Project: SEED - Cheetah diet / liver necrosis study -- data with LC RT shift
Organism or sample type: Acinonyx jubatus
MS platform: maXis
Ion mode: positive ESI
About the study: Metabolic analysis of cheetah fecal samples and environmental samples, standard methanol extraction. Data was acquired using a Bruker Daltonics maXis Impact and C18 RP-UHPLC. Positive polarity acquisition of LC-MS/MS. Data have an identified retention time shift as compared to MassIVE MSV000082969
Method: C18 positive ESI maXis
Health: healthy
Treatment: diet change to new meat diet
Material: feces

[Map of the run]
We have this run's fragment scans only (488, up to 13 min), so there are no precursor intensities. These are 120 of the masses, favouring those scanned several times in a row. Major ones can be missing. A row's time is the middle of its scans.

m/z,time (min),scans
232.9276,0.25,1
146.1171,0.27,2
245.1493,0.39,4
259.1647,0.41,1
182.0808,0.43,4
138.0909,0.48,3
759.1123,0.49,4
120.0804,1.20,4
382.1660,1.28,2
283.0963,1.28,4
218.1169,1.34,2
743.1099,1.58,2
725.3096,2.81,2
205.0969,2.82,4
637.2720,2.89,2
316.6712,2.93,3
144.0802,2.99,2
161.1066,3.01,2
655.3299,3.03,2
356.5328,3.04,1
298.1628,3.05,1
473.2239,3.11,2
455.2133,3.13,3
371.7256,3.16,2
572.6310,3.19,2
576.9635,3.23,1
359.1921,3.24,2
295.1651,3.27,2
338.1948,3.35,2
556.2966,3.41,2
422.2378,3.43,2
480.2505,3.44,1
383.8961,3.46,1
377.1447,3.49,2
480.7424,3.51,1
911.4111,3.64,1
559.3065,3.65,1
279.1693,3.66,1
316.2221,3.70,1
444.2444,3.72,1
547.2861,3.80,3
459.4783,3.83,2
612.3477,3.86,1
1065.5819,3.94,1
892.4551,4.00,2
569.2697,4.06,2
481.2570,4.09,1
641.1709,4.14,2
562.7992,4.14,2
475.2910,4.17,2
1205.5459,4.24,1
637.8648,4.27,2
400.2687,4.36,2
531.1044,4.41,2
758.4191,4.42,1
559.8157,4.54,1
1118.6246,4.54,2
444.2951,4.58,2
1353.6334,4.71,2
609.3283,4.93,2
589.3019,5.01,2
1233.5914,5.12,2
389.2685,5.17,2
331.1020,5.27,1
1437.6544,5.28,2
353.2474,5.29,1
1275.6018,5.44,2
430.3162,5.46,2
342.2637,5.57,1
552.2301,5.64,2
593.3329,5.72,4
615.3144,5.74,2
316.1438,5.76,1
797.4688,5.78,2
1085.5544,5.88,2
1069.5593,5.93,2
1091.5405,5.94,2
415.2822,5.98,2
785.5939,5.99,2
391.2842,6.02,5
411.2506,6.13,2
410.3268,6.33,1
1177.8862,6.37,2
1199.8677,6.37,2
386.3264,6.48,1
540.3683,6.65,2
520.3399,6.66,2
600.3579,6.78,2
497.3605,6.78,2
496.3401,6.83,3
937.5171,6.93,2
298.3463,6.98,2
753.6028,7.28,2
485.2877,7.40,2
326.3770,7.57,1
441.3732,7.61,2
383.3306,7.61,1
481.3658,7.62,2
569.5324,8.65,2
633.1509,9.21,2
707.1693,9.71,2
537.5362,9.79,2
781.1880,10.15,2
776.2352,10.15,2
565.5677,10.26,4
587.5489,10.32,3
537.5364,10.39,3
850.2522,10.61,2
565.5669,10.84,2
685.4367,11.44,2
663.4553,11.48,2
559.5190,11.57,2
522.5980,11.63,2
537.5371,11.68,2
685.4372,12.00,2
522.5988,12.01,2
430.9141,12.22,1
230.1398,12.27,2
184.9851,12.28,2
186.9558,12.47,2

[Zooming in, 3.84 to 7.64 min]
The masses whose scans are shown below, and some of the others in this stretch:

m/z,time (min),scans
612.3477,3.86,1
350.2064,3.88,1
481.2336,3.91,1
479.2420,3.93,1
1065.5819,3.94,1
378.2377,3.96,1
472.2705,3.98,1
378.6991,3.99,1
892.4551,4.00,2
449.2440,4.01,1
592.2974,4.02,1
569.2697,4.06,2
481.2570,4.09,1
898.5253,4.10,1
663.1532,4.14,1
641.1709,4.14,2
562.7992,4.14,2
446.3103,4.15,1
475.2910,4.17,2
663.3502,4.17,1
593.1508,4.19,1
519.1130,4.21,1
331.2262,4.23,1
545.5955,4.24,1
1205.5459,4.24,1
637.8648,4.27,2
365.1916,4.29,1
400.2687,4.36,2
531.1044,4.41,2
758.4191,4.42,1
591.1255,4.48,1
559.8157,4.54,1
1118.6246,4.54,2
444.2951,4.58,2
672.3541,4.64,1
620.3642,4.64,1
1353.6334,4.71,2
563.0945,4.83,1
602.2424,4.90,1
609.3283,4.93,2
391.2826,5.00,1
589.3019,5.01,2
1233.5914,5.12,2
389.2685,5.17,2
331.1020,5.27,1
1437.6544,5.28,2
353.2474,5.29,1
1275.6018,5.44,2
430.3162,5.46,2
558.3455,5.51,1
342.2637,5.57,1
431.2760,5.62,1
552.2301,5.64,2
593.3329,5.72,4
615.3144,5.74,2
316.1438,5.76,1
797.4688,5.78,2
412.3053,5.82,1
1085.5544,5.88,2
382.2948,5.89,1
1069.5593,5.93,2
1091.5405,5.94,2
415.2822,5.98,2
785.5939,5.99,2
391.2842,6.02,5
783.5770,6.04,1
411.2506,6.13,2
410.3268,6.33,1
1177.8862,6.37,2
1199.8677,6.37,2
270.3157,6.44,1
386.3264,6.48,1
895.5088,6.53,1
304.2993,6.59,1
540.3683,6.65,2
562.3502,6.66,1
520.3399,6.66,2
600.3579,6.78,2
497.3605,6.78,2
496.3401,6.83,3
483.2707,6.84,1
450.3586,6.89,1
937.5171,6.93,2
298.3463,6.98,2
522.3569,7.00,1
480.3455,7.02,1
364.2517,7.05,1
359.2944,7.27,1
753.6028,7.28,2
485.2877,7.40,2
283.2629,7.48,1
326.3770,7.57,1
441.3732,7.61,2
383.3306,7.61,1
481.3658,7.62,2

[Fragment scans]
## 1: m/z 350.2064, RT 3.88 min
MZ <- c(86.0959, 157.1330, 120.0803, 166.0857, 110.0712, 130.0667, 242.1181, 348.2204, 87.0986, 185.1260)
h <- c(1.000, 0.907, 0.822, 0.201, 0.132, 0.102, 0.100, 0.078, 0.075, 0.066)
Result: Tentatively Ile-Ala-Phe, CCC(C)C(N)C(=O)NC(C)C(=O)NC(Cc1ccccc1)C(=O)O or a related isomer (C18H27N3O4, [M+H]+). Confidence 0.70. Likely class: Polypeptides.
Peak formulas, by exact mass:
- 86.0959: C5H12N+
- 110.0712: C5H8N3+
- 120.0803: C8H10N+
- 157.1330: C8H17N2O+
- 166.0857: C9H12NO2+
- 242.1181: C15H16NO2+

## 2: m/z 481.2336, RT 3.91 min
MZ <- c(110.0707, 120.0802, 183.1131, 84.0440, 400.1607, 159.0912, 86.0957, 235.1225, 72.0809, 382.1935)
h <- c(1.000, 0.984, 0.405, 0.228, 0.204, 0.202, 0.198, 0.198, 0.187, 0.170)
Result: By mass alone: 159.0912 C10H11N2+, 120.0802 C8H10N+, 86.0957 C5H12N+, 84.0440 C4H6NO+, 72.0809 C4H10N+. Possible markers: 159.0912 (tryptophan immonium), 120.0802 (phenylalanine immonium), 86.0957 (leucine or isoleucine immonium). Formula: undetermined. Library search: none.

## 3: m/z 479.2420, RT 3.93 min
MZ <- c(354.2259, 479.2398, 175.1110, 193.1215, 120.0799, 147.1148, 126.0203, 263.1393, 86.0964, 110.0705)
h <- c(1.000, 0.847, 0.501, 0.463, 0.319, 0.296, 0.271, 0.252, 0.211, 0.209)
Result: By mass alone: 120.0799 C8H10N+, 110.0705 C5H8N3+, 86.0964 C5H12N+. Possible markers: 120.0799 (phenylalanine immonium), 110.0705 (histidine immonium), 86.0964 (leucine or isoleucine immonium). Formula: undetermined. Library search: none.

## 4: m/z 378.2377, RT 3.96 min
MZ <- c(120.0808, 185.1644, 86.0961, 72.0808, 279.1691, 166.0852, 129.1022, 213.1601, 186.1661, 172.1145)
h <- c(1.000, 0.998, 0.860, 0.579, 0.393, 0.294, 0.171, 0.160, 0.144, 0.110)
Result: Ion C20H32N3O4+, likely [M+H]+ of C20H31N3O4; structure open. Confidence 0.97.
Peak formulas, by exact mass:
- 72.0808: C4H10N+
- 86.0961: C5H12N+
- 120.0808: C8H10N+
- 129.1022: C6H13N2O+
- 166.0852: C9H12NO2+
- 185.1644: C10H21N2O+
- 213.1601: C11H21N2O2+
- 279.1691: C15H23N2O3+ (loss of C5H9NO)
Chance of each structure for C20H31N3O4 [M+H]+:
- 0.19 Val-Leu-Phe, CC(C)CC(NC(=O)C(N)C(C)C)C(=O)NC(Cc1ccccc1)C(=O)O
- 0.08 Val-Ile-Phe, CCC(C)C(NC(=O)C(N)C(C)C)C(=O)NC(Cc1ccccc1)C(=O)O
- 0.73 none of these

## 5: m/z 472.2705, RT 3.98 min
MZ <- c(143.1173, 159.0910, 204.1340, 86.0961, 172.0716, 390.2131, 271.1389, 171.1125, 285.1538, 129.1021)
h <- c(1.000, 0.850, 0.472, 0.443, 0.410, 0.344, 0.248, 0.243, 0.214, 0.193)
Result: By mass alone: 159.0910 C10H11N2+, 86.0961 C5H12N+. Possible markers: 159.0910 (tryptophan immonium), 86.0961 (leucine or isoleucine immonium). Formula: undetermined. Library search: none.

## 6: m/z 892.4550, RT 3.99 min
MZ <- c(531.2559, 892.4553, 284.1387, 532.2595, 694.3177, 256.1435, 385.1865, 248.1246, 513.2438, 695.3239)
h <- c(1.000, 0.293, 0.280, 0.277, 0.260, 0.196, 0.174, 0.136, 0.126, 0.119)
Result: [M+H]+ of C44H61N9O11; probably CC(C)C(N)C(=O)NC(C(=O)NC(Cc1ccc(O)cc1)C(=O)N1CCCC1C(=O)NC(Cc1c[nH]c2ccccc12)C(=O)NC(C(=O)NC(CCC(N)=O)C(=O)O)C(C)O)C(C)C or a near isomer. Confidence 0.77. Likely class: Polypeptides.
Peak formulas, by exact mass:
- 256.1435: C15H18N3O+
- 284.1387: C16H18N3O2+
- 892.4553: precursor

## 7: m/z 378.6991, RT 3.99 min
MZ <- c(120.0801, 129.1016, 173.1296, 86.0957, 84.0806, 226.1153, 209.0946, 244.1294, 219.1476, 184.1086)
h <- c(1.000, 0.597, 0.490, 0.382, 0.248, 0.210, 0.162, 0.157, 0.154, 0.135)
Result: By mass alone: 120.0801 C8H10N+, 86.0957 C5H12N+, 84.0806 C5H10N+. Possible markers: 120.0801 (phenylalanine immonium), 86.0957 (leucine or isoleucine immonium), 84.0806 (lysine or pipecolate immonium). Formula: undetermined. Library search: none.

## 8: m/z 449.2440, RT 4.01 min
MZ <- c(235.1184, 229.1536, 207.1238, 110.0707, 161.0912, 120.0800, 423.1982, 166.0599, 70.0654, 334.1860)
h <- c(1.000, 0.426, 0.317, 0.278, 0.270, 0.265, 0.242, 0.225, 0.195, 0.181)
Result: Reads as magnesium adduct ion (MgC17H37N4O8+). Confidence 0.81.

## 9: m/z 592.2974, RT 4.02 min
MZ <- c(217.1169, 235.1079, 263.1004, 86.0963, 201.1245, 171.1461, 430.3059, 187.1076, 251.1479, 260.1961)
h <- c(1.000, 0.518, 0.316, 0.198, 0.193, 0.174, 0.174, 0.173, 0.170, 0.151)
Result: Ion C28H42N5O9+, likely [M+H]+ of C28H41N5O9; structure open. This scan alone may not settle the call. Confidence 0.77.
Peak formulas, by exact mass:
- 86.0963: C5H12N+
- 187.1076: C8H15N2O3+
- 201.1245: C12H15N3+•
- 217.1169: C9H17N2O4+
- 235.1079: C12H15N2O3+
- 260.1961: C12H26N3O3+
- 430.3059: C25H40N3O3+

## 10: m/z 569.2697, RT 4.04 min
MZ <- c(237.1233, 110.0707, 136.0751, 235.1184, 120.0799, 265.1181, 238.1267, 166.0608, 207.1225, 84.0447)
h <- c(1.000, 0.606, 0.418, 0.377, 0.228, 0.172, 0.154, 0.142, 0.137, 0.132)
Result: By mass alone: 120.0799 C8H10N+, 84.0447 C4H6NO+. Possible markers: 120.0799 (phenylalanine immonium). Formula: undetermined. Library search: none.

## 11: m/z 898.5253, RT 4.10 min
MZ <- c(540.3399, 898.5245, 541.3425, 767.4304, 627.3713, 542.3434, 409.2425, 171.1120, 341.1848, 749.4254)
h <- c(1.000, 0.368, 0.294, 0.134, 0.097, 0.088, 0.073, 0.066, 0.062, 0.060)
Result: Tentative composition C41H72N9O13+. Confidence 0.57.
Peak formulas, by exact mass:
- 171.1120: C8H15N2O2+
- 341.1848: C20H25N2O3+
- 898.5245: precursor

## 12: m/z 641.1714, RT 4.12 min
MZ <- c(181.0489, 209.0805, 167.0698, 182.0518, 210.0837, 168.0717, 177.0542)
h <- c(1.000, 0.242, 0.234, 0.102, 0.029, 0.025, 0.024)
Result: Tentative composition C28H33O17+. Confidence 0.67.
Peak formulas, by exact mass:
- 167.0698: C9H11O3+
- 181.0489: C9H9O4+
- 209.0805: C11H13O4+

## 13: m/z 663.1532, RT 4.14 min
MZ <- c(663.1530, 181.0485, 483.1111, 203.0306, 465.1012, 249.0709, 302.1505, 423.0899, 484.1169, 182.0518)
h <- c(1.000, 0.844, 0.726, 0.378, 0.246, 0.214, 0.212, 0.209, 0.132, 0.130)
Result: Formula: undetermined. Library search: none.

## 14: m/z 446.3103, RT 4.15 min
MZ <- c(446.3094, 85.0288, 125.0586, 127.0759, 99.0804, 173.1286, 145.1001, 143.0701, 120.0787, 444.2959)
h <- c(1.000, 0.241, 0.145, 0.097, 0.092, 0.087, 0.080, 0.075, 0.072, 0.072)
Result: Ion C23H44NO7+, likely [M+H]+ of C23H43NO7; structure open. Confidence 0.81.
Peak formulas, by exact mass:
- 85.0288: C4H5O2+
- 99.0804: C6H11O+
- 125.0586: C7H9O2+
- 127.0759: C7H11O2+
- 143.0701: C7H11O3+
- 145.1001: C11H13+
- 446.3094: precursor

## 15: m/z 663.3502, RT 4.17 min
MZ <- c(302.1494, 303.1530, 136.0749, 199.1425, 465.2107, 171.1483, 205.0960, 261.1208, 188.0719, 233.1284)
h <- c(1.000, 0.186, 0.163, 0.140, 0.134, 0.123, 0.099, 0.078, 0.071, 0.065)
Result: [M+H]+ of C35H46N6O7; probably Tynorphin, CC(C)C(N)C(=O)NC(C(=O)NC(Cc1ccc(O)cc1)C(=O)N1CCCC1C(=O)NC(Cc1c[nH]c2ccccc12)C(=O)O)C(C)C or a near isomer. Confidence 0.74. Likely class: Polypeptides.
Peak formulas, by exact mass:
- 136.0749: C8H10NO+
- 171.1483: C9H19N2O+
- 199.1425: C10H19N2O2+
- 205.0960: C11H13N2O2+
- 233.1284: C13H17N2O2+
- 302.1494: C16H20N3O3+

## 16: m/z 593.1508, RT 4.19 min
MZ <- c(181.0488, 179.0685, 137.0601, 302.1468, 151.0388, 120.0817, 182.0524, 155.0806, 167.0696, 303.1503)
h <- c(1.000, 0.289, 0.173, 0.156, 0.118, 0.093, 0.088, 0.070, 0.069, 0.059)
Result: Tentative composition C27H29O15+. Confidence 0.67.
Peak formulas, by exact mass:
- 137.0601: C8H9O2+
- 151.0388: C8H7O3+
- 167.0696: C9H11O3+
- 181.0488: C9H9O4+

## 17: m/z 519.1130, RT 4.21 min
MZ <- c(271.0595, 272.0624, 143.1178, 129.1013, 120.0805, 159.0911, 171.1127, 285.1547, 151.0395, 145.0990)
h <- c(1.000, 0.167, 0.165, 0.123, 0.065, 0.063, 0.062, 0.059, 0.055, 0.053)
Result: By mass alone: 159.0911 C10H11N2+, 143.1178 C7H15N2O+, 120.0805 C8H10N+. Formula: undetermined. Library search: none.

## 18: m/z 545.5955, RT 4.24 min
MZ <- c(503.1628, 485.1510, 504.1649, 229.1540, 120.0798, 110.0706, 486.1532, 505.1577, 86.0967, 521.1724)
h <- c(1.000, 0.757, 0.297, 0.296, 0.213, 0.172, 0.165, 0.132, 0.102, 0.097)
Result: By mass alone: 120.0798 C8H10N+, 110.0706 C5H8N3+, 86.0967 C5H12N+. Possible markers: 120.0798 (phenylalanine immonium), 110.0706 (histidine immonium). Formula: undetermined. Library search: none.

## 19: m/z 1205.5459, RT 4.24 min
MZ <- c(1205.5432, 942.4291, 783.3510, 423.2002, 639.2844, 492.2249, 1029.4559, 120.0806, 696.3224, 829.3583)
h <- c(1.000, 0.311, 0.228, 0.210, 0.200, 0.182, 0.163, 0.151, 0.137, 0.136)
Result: By mass alone: 120.0806 C8H10N+. Possible markers: 120.0806 (phenylalanine immonium). Formula: undetermined. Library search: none.

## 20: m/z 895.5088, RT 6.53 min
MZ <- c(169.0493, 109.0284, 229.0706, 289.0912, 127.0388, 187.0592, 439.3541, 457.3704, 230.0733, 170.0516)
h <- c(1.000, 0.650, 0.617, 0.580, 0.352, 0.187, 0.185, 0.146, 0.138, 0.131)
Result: Ion formula C47H75O16+; adduct and structure open. Confidence 0.94.
Peak formulas, by exact mass:
- 109.0284: C6H5O2+
- 127.0388: C6H7O3+
- 169.0493: C8H9O4+
- 187.0592: C8H11O5+
- 229.0706: C10H13O6+
- 289.0912: C12H17O8+
- 439.3541: C30H47O2+

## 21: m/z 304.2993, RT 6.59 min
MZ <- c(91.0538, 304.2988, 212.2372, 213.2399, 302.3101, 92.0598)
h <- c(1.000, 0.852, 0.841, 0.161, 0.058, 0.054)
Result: [M]+ of C21H38N: Benzododecinium, CCCCCCCCCCCC[N+](C)(C)Cc1ccccc1, or an isomer much like it. Confidence 0.96. Likely class: Benzene and substituted derivatives.
Peak formulas, by exact mass:
- 91.0538: C7H7+
- 212.2372: C14H30N+ (loss of C7H8)
- 304.2988: precursor

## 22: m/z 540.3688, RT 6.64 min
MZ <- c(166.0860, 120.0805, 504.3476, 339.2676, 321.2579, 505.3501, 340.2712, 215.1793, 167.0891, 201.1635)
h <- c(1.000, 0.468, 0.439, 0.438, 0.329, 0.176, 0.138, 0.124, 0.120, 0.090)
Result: C33H49NO5, seen as [M+H]+. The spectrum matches Phe-DCA, CC(CCC(=O)NC(Cc1ccccc1)C(=O)O)C1CCC2C3CCC4CC(O)CCC4(C)C3CC(O)C12C (MSI level 2). The spectrum does not separate it from Phenylalanine conjugated chenodeoxycholic acid (CC(CCC(=O)NC(Cc1ccccc1)C(=O)O)C1CCC2C3C(O)CC4CC(O)CCC4(C)C3CCC12C).
Peak formulas, by exact mass:
- 120.0805: C8H10N+
- 166.0860: C9H12NO2+
- 201.1635: C15H21+
- 215.1793: C16H23+
- 321.2579: C24H33+
- 339.2676: C24H35O+
- 504.3476: C33H46NO3+ (loss of 2 H2O)

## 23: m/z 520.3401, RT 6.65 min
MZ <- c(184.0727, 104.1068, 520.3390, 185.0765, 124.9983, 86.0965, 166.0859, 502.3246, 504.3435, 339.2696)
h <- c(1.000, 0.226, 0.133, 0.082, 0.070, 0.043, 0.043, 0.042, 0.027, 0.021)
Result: LPC 18:2, C26H50NO7P, [M+H]+; lysophosphatidylcholine by its class-specific fragments. Double-bond position and branching are not determined.
Peak formulas, by exact mass:
- 86.0965: C5H12N+
- 104.1068: C5H14NO+
- 166.0859: C9H12NO2+
- 184.0727: C5H15NO4P+
- 502.3246: C26H49NO6P+ (loss of H2O)
- 520.3390: precursor

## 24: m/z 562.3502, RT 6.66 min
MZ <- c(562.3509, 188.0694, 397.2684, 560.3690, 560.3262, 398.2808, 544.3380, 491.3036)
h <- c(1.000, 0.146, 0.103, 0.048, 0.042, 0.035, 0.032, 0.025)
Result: Comes out with scan 22, and the two masses fit one molecule, C33H49NO5, as [M+H]+ there and [M+Na]+ here. So this ion is probably C33H49NNaO5+.
Peak formulas, by exact mass:
- 188.0694: C11H10NO2+
- 397.2684: C24H38NaO3+
- 398.2808: C27H37NNa+
- 544.3380: C33H47NNaO4+ (loss of H2O)
- 562.3509: precursor
Chance of each structure for C33H49NO5 [M+Na]+:
- 0.22 Phe-DCA, CC(CCC(=O)NC(Cc1ccccc1)C(=O)O)C1CCC2C3CCC4CC(O)CCC4(C)C3CC(O)C12C
- 0.04 CC(CCC(=O)NC(Cc1ccccc1)C(=O)O)C1CCC2C3C(O)CC4CCCCC4(C)C3CC(O)C12C (in silico)
- 0.03 Phenylalanine conjugated chenodeoxycholic acid, CC(CCC(=O)NC(Cc1ccccc1)C(=O)O)C1CCC2C3C(O)CC4CC(O)CCC4(C)C3CCC12C
- 0.71 none of these

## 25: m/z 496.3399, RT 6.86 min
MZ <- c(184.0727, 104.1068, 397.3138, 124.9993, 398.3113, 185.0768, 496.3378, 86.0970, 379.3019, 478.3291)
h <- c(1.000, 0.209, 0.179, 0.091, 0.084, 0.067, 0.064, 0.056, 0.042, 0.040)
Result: Fragments are those of a lysophosphatidylcholine. Mass fits LPC 16:0, C24H50NO7P, as [M+H]+.
Peak formulas, by exact mass:
- 86.0970: C5H12N+
- 104.1068: C5H14NO+
- 124.9993: C2H6O4P+
- 184.0727: C5H15NO4P+
- 478.3291: C24H49NO6P+ (loss of H2O)
- 496.3378: precursor

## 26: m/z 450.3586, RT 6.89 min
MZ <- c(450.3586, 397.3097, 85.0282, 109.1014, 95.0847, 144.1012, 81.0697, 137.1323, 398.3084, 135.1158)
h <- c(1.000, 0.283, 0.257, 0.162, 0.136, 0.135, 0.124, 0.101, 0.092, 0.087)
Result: Ion formula C27H48NO4+; adduct and structure open. Confidence 0.95.
Peak formulas, by exact mass:
- 81.0697: C6H9+
- 85.0282: C4H5O2+
- 95.0847: C7H11+
- 109.1014: C8H13+
- 135.1158: C10H15+
- 137.1323: C10H17+
- 144.1012: C7H14NO2+
- 397.3097: C27H41O2+ (loss of 2 H2O + NH3)
- 450.3586: precursor

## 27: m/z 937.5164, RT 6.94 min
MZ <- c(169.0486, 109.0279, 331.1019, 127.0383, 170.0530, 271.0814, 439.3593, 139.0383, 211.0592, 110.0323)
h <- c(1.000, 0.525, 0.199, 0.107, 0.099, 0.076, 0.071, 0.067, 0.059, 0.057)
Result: Ion formula C49H77O17+; adduct and structure open. Confidence 0.94. Likely class: Prenol lipids.
Peak formulas, by exact mass:
- 109.0279: C6H5O2+
- 127.0383: C6H7O3+
- 139.0383: C7H7O3+
- 169.0486: C8H9O4+
- 211.0592: C10H11O5+
- 271.0814: C12H15O7+
- 331.1019: C14H19O9+

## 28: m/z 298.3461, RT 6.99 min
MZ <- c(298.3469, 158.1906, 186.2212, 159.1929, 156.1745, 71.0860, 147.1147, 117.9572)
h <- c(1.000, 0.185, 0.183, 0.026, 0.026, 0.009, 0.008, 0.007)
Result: Ion formula C20H44N+; adduct and structure open. Confidence 1.00. Likely class: Organonitrogen compounds.
Peak formulas, by exact mass:
- 71.0860: C5H11+
- 156.1745: C10H22N+
- 158.1906: C10H24N+
- 186.2212: C12H28N+
- 298.3469: precursor

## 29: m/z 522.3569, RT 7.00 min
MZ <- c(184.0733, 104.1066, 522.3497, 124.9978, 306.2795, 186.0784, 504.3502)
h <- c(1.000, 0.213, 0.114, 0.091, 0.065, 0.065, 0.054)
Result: LPC 18:1, C26H52NO7P, [M+H]+; lysophosphatidylcholine by its class-specific fragments.
Peak formulas, by exact mass:
- 104.1066: C5H14NO+
- 184.0733: C5H15NO4P+
- 306.2795: C20H36NO+
- 522.3497: precursor

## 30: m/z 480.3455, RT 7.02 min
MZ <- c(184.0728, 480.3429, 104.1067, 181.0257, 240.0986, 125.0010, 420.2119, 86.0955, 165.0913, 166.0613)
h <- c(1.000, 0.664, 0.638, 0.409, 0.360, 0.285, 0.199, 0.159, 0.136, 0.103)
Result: Ion C24H51NO6P+, likely [M+H]+ of C24H50NO6P; structure open. Confidence 0.98. Likely class: Glycerophospholipids.
Peak formulas, by exact mass:
- 86.0955: C5H12N+
- 104.1067: C5H14NO+
- 165.0913: C10H13O2+
- 166.0613: C5H13NO3P+
- 181.0257: C5H10O5P+
- 184.0728: C5H15NO4P+
- 240.0986: C8H19NO5P+
- 480.3429: precursor

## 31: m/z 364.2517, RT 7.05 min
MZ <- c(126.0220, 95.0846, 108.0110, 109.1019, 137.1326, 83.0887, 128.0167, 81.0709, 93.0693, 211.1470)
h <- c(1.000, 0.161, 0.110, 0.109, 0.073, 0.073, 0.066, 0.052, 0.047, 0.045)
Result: [M+H]+, C18H37NO4S, CCCCCCCCCCCCCCCC(=O)NCCS(=O)(=O)O, Tau-C16:0 [level 2] The spectrum does not place double bonds or branches.
Peak formulas, by exact mass:
- 95.0846: C7H11+
- 108.0110: C2H6NO2S+
- 109.1019: C8H13+
- 126.0220: C2H8NO3S+
- 128.0167: C5H6NOS+

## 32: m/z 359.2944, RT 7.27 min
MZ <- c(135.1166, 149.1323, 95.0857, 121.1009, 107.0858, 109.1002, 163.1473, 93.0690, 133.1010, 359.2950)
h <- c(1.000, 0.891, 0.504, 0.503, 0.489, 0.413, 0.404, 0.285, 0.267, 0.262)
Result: Ion formula C24H39O2+; adduct and structure open. Confidence 1.00.
Peak formulas, by exact mass:
- 93.0690: C7H9+
- 95.0857: C7H11+
- 107.0858: C8H11+
- 109.1002: C8H13+
- 121.1009: C9H13+
- 133.1010: C10H13+
- 135.1166: C10H15+
- 149.1323: C11H17+
- 163.1473: C12H19+
- 359.2950: precursor

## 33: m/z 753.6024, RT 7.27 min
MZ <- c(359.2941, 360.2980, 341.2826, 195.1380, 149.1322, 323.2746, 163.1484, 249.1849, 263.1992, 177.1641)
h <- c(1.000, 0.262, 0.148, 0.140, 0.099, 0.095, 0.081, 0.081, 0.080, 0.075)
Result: Ion formula C48H81O6+; adduct and structure open. Confidence 1.00. Likely class: Steroids and steroid derivatives.
Peak formulas, by exact mass:
- 149.1322: C11H17+
- 163.1484: C12H19+
- 177.1641: C13H21+
- 195.1380: C12H19O2+
- 249.1849: C16H25O2+
- 263.1992: C17H27O2+
- 341.2826: C24H37O+
- 359.2941: C24H39O2+

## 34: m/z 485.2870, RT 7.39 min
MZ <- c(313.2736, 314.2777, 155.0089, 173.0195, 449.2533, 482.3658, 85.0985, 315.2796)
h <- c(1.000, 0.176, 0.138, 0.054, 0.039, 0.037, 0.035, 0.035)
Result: Lipid LPG 16:0 (C22H45O9P, [M+H]+), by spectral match. Class: lysophosphatidylglycerol.
Peak formulas, by exact mass:
- 155.0089: C3H8O5P+
- 173.0195: C3H10O6P+
- 313.2736: C19H37O3+

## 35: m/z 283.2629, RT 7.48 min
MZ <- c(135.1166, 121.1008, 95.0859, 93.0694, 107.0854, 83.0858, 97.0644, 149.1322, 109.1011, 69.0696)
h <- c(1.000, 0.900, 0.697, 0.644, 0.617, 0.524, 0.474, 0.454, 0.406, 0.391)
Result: Ion formula C18H35O2+; adduct and structure open. Confidence 1.00. Likely class: Fatty Acyls.
Peak formulas, by exact mass:
- 69.0696: C5H9+
- 83.0858: C6H11+
- 93.0694: C7H9+
- 95.0859: C7H11+
- 97.0644: C6H9O+
- 107.0854: C8H11+
- 109.1011: C8H13+
- 121.1008: C9H13+
- 135.1166: C10H15+
- 149.1322: C11H17+

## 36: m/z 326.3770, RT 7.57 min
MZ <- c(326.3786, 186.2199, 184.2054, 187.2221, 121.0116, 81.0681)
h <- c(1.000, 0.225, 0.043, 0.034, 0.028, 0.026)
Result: Ion formula C22H48N+; adduct and structure open. Confidence 1.00. Likely class: Organonitrogen compounds.
Peak formulas, by exact mass:
- 184.2054: C12H26N+
- 186.2199: C12H28N+
- 326.3786: precursor

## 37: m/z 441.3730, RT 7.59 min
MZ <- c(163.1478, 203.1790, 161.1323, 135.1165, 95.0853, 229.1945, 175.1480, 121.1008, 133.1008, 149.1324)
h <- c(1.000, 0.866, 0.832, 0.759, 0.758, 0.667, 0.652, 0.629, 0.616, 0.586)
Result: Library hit: Soyaspongenol C; C30H48O2; [M+H]+; CC1(C)C=CC2(C)CCC3(C)C(=CCC4C5(C)CCC(O)C(C)(CO)C5CCC43C)C2C1.
Peak formulas, by exact mass:
- 95.0853: C7H11+
- 121.1008: C9H13+
- 133.1008: C10H13+
- 135.1165: C10H15+
- 149.1324: C11H17+
- 161.1323: C12H17+
- 163.1478: C12H19+
- 175.1480: C13H19+
- 203.1790: C15H23+
- 229.1945: C17H25+

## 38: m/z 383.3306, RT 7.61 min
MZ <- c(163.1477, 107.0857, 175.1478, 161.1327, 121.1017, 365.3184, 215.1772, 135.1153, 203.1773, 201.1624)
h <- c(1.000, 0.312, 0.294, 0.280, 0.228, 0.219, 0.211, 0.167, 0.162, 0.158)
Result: Ion formula C27H43O+; adduct and structure open. Confidence 1.00.
Peak formulas, by exact mass:
- 107.0857: C8H11+
- 121.1017: C9H13+
- 161.1327: C12H17+
- 163.1477: C12H19+
- 175.1478: C13H19+
- 201.1624: C15H21+
- 365.3184: C27H41+ (loss of H2O)

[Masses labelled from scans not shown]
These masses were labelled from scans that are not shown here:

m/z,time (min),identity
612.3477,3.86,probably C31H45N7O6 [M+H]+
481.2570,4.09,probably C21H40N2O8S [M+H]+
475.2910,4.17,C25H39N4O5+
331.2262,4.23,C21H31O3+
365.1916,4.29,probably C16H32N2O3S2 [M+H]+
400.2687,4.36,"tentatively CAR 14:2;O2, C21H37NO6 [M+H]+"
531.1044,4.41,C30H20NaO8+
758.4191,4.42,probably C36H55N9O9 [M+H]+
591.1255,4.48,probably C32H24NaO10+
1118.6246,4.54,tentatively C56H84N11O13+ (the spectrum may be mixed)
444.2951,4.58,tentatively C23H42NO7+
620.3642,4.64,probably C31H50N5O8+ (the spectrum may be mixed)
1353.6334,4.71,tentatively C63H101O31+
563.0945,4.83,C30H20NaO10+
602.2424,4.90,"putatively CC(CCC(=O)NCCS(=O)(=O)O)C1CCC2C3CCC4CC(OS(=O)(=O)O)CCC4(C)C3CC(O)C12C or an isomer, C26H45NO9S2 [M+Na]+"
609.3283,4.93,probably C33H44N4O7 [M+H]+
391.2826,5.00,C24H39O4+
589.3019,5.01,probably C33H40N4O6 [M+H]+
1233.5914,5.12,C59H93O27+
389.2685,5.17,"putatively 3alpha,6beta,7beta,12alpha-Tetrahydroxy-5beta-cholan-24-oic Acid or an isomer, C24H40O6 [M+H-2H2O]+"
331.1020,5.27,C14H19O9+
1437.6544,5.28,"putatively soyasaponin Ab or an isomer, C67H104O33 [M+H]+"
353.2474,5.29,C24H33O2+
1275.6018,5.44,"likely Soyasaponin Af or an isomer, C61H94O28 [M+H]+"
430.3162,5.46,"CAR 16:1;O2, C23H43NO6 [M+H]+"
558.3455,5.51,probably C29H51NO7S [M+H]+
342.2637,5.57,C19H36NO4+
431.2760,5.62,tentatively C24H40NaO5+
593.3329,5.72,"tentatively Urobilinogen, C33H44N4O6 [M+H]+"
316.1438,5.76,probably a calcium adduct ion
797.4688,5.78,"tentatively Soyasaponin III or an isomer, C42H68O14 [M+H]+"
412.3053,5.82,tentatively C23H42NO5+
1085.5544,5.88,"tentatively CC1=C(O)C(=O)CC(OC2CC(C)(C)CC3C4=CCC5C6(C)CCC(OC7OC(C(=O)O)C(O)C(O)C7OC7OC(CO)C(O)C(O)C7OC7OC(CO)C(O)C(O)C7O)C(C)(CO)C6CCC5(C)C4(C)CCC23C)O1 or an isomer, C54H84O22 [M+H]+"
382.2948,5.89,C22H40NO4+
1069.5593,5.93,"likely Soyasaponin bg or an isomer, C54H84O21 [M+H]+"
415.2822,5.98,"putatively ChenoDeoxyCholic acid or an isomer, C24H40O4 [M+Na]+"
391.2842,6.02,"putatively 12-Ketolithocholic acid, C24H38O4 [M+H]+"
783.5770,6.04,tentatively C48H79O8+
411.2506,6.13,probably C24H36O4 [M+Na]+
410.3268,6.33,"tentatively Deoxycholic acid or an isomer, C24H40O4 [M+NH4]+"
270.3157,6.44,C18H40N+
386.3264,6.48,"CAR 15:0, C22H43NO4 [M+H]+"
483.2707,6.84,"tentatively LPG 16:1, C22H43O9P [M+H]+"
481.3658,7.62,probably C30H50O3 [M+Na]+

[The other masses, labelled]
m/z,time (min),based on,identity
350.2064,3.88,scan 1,"tentatively Ile-Ala-Phe or an isomer, C18H27N3O4 [M+H]+"
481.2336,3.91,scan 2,unknown
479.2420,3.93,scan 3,unknown
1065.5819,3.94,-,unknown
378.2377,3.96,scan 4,probably C20H31N3O4 [M+H]+
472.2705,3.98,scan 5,unknown
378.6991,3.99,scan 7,unknown
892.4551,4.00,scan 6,"likely CC(C)C(N)C(=O)NC(C(=O)NC(Cc1ccc(O)cc1)C(=O)N1CCCC1C(=O)NC(Cc1c[nH]c2ccccc12)C(=O)NC(C(=O)NC(CCC(N)=O)C(=O)O)C(C)O)C(C)C or an isomer, C44H61N9O11 [M+H]+"
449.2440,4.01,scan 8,probably a magnesium adduct ion
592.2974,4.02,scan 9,probably C28H41N5O9 [M+H]+
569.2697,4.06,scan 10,unknown
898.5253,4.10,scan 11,tentatively C41H72N9O13+
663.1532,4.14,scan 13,unknown
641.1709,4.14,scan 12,tentatively C28H33O17+
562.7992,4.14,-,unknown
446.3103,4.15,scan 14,probably C23H43NO7 [M+H]+
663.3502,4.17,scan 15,"likely Tynorphin or an isomer, C35H46N6O7 [M+H]+"
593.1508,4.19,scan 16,tentatively C27H29O15+
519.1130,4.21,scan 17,unknown
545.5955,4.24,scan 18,unknown
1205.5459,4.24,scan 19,unknown
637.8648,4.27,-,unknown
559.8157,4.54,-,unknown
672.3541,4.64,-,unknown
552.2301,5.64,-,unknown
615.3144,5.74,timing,probably [M+Na]+ of the molecule that gives 593.3329 (tentatively Urobilinogen)
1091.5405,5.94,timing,probably [M+Na]+ of the molecule that gives 1069.5593 (likely Soyasaponin bg or an isomer)
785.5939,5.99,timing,probably [2M+H]+ of the molecule that gives 415.2822 (putatively ChenoDeoxyCholic acid or an isomer)
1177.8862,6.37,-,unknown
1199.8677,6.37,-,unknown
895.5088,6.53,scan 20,C47H75O16+
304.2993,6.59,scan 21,"Benzododecinium or an isomer, C21H38N [M]+, usually a lab contaminant"
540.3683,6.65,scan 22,"putatively Phe-DCA or an isomer, C33H49NO5 [M+H]+"
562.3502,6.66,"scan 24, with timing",probably [M+Na]+ of the molecule that gives 540.3683 (putatively Phe-DCA or an isomer)
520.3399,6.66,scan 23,"LPC 18:2, C26H50NO7P [M+H]+"
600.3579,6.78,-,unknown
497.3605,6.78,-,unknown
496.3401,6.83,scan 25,"LPC 16:0, C24H50NO7P [M+H]+"
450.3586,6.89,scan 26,C27H48NO4+
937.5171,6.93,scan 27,C49H77O17+
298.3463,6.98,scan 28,C20H44N+
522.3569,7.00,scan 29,"LPC 18:1, C26H52NO7P [M+H]+"
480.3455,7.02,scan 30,probably C24H50NO6P [M+H]+
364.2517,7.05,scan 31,"putatively Tau-C16:0 or an isomer, C18H37NO4S [M+H]+"
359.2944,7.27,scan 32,C24H39O2+
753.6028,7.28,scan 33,C48H81O6+
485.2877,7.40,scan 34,"putatively LPG 16:0, C22H45O9P [M+H]+"
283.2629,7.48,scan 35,C18H35O2+
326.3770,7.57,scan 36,C22H48N+
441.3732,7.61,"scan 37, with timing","putatively Soyaspongenol C, C30H48O2 [M+H]+, though it may just be [M+H-H2O]+ of the molecule that gives 481.3658 (C30H50O3)"
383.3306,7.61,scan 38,C27H43O+

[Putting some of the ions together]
- At 5.72 min, 2 masses probably come from one molecule, tentatively Urobilinogen (C33H44N4O6): 593.3329 [M+H]+ and 615.3144 [M+Na]+.
- At 5.93 min, 2 masses probably come from one molecule, likely Soyasaponin bg or an isomer (C54H84O21): 1069.5593 [M+H]+ and 1091.5405 [M+Na]+.
- At 5.98 min, 2 masses probably come from one molecule, putatively ChenoDeoxyCholic acid or an isomer (C24H40O4): 415.2822 [M+Na]+ and 785.5939 [2M+H]+.
- At 6.65 min, 2 masses probably come from one molecule, putatively Phe-DCA or an isomer (C33H49NO5): 540.3683 [M+H]+ and 562.3502 [M+Na]+.